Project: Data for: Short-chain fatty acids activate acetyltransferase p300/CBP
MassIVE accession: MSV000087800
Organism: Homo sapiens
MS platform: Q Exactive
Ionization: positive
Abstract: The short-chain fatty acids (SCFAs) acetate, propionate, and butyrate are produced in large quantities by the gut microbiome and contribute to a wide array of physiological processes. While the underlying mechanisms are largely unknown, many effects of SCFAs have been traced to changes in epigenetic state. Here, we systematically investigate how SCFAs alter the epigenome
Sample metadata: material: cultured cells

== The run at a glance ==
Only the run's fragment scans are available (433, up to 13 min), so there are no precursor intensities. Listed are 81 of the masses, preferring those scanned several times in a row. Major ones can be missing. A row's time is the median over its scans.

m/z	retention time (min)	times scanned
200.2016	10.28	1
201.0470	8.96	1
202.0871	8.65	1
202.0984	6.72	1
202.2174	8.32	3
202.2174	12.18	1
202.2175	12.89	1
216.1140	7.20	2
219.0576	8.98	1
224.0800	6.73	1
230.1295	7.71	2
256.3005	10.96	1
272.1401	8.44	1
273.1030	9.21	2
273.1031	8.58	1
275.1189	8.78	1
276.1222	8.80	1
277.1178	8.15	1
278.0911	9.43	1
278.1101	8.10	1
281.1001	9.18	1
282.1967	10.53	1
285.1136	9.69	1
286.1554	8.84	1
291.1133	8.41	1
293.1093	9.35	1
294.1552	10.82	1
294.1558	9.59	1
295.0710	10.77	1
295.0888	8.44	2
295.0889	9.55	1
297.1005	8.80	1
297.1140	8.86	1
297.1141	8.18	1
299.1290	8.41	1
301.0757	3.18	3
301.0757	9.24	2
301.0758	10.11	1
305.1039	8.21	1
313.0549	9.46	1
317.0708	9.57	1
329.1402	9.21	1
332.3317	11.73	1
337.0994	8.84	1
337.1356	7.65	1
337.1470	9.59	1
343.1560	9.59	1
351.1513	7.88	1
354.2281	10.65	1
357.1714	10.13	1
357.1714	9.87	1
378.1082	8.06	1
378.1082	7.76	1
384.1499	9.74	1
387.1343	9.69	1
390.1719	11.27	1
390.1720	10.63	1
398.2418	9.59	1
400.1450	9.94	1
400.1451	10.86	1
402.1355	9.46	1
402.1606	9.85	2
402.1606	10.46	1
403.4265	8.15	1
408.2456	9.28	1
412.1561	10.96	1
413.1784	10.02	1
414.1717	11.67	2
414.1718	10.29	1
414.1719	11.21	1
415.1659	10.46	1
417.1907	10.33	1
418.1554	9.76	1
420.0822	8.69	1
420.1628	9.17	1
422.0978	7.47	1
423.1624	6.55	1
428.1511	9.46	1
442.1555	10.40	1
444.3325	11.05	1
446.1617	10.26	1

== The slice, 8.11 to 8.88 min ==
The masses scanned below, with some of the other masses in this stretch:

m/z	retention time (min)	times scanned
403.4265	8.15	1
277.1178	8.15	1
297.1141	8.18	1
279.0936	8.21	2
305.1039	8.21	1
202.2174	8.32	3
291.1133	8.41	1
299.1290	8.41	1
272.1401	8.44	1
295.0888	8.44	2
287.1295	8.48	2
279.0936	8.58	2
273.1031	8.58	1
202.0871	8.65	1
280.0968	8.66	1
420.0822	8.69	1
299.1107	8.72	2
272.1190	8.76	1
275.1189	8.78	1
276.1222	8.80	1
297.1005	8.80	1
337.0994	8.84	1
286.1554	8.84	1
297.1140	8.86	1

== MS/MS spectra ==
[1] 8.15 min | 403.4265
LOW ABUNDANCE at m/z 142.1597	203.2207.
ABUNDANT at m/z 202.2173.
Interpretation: Tentative composition C24H55N2O2+. This ion alone may not settle the call. Estimated probability 0.63.
Peak formulas, by exact mass:
142.1597: C9H20N+
202.2173: C12H28NO+

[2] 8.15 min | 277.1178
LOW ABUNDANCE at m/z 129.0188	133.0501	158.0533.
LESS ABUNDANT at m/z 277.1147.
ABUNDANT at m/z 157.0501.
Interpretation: Unassigned.

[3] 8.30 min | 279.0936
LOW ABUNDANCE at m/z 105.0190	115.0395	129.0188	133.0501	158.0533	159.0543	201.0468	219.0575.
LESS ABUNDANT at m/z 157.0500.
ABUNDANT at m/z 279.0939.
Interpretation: Tentative composition C18H16OP+.

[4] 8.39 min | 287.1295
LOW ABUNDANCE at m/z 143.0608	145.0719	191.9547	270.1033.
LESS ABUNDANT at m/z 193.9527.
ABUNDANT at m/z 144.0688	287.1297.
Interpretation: Tentative composition C18H15N4+. Estimated probability 0.64.
Peak formulas, by exact mass:
143.0608: C9H7N2+
144.0688: C9H8N2+•
270.1033: C18H12N3+ (NH3 lost)
287.1297: C18H15N4+ precursor

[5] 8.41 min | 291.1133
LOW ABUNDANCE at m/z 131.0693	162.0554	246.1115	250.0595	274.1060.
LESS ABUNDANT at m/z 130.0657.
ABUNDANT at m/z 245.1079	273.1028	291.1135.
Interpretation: C18H15N2O2+; most likely C18H14N2O2 as [M+H]+. No structure assigned. Estimated probability 0.86.
Peak formulas, by exact mass:
130.0657: C9H8N+
162.0554: C9H8NO2+
245.1079: C17H13N2+ (CH2O2 lost)
273.1028: C18H13N2O+ (H2O lost)
291.1135: C18H15N2O2+ precursor

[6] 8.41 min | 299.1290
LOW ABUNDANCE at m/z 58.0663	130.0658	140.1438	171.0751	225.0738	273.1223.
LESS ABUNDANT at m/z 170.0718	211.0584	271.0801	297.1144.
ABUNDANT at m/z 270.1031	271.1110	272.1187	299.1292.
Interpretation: Ranked ion formulas (unconfirmed): C11H19N6O2S+ 0.15. Neutral losses: HCN to 272.1187. By mass alone: 170.0718 C10H8N3+, 140.1438 C9H18N+, 130.0658 C9H8N+.

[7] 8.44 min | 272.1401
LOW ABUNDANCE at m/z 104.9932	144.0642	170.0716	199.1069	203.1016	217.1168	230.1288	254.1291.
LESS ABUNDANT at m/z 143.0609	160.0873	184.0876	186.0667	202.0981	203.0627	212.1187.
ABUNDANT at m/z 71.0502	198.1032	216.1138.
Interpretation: C15H18N3O2+; most likely C15H17N3O2 as [M+H]+. No structure assigned. Estimated probability 0.74.
Peak formulas, by exact mass:
71.0502: C4H7O+
143.0609: C9H7N2+
160.0873: C9H10N3+
170.0716: C10H8N3+
184.0876: C11H10N3+ (C4H8O2 lost)
186.0667: C10H8N3O+ (C5H10O lost)
198.1032: C12H12N3+ (C3H6O2 lost)
202.0981: C11H12N3O+ (C4H6O lost)
212.1187: C13H14N3+ (C2H4O2 lost)
216.1138: C12H14N3O+ (C3H4O lost)
254.1291: C15H16N3O+ (H2O lost)

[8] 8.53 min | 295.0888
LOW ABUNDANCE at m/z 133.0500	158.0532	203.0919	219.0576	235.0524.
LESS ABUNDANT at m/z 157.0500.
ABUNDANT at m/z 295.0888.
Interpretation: No confident match or formula.

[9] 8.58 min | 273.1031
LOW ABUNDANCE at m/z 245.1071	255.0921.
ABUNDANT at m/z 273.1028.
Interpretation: C18H13N2O+; most likely C18H12N2O as [M+H]+. No structure assigned. Estimated probability 0.87.
Peak formulas, by exact mass:
255.0921: C18H11N2+ (H2O lost)
273.1028: C18H13N2O+ precursor
Chance of each structure for C18H12N2O [M+H]+:
0.24 5,7-dihydroindolo[2,3-b]carbazol-6-ol, Oc1c2[nH]c3ccccc3c2cc2c1[nH]c1ccccc12
0.22 11,12-dihydroindolo[2,3-a]carbazol-5-ol, Oc1cc2c3ccccc3[nH]c2c2[nH]c3ccccc3c12
0.14 O=C1C2=C3Nc4ccccc4C3C=CN2c2ccccc21
0.05 3-(quinolin-8-ylmethylidene)-1H-indol-2-one, O=C1Nc2ccccc2C1=Cc1cccc2cccnc12
0.35 not listed

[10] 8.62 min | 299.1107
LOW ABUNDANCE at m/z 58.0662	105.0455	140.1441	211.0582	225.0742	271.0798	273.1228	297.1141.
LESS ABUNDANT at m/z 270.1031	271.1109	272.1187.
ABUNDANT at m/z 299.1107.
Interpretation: Ion formula C12H20NaO7+; adduct and structure open.

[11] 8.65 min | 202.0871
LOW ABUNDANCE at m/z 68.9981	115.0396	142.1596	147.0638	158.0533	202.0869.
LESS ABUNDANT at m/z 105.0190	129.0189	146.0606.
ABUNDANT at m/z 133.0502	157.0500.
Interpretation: No confident match or formula.

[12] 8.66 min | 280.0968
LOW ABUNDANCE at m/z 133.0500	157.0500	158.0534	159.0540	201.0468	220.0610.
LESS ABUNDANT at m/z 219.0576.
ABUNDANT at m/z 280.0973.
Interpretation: Tentative composition C18H16OP+. The selected precursor is its M+1 isotope peak.

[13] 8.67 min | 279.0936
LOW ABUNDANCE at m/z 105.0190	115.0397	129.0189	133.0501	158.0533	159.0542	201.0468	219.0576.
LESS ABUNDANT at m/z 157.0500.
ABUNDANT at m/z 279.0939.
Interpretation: Tentative composition C18H16OP+.

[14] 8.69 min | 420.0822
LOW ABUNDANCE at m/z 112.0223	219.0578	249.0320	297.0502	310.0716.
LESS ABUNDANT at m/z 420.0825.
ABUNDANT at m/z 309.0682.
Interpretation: Ranked ion formulas (unconfirmed): C16H23ClN3O4S2+ 0.33.

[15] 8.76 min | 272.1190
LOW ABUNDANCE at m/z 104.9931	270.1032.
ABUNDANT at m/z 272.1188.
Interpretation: Tentative composition C18H14N3+.

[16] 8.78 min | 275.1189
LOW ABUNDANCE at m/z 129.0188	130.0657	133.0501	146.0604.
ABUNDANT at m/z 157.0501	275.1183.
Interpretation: By mass alone: 130.0657 C9H8N+.

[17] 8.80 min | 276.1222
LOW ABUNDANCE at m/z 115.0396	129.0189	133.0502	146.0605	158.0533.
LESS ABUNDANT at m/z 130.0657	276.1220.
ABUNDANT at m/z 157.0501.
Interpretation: Tentative composition C13H19NNaO4+. Estimated probability 0.63.
Peak formulas, by exact mass:
130.0657: C9H8N+
146.0605: C9H8NO+
276.1220: C13H19NNaO4+ precursor

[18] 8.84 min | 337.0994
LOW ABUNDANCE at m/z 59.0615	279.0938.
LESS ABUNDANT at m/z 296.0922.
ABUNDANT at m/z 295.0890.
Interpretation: Ranked ion formulas (unconfirmed): C20H18O3P+ 0.36. Neutral losses: C2H2O to 295.0890.

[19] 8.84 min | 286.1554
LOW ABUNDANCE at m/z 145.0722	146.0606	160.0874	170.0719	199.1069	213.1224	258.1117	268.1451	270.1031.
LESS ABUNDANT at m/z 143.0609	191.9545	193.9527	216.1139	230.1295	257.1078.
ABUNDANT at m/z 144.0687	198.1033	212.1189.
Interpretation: Ranked ion formulas (unconfirmed): C16H20N3O2+ 0.86. Top candidate: [M+H]+ of C16H19N3O2. If C16H20N3O2+: peaks explained: 268.1451 C16H18N3O+, 230.1295 C13H16N3O+, 216.1139 C12H14N3O+, 212.1189 C13H14N3+, 198.1033 C12H12N3+, 170.0719 C10H8N3+, 160.0874 C9H10N3+, 146.0606 C9H8NO+, 143.0609 C9H7N2+. Neutral losses: H2O to 268.1451.

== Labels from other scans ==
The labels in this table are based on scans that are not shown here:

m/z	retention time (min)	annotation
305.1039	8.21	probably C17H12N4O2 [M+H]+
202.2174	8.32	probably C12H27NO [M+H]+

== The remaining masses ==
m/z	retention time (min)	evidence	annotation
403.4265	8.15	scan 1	tentatively C24H55N2O2+
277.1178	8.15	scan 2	unknown
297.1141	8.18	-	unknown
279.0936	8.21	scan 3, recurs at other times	tentatively C18H16OP+ (perhaps background, or a peak's tail)
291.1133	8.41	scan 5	probably C18H14N2O2 [M+H]+
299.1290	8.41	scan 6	unknown
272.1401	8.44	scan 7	probably C15H17N3O2 [M+H]+
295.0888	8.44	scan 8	unknown
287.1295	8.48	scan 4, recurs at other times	tentatively C18H15N4+ (perhaps background, or a peak's tail)
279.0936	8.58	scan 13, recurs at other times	tentatively C18H16OP+ (perhaps background, or a peak's tail)
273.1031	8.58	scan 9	probably C18H12N2O [M+H]+
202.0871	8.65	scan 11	unknown
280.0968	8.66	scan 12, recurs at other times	perhaps an isotope peak of C18H16OP+ (perhaps background, or a peak's tail)
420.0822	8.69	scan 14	unknown
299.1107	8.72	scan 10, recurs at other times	probably C12H20NaO7+ (perhaps background, or a peak's tail)
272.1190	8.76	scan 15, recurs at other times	tentatively C18H14N3+ (perhaps background, or a peak's tail)
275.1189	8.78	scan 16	unknown
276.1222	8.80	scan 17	tentatively C13H19NNaO4+
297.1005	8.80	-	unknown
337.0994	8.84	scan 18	unknown
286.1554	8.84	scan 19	unknown
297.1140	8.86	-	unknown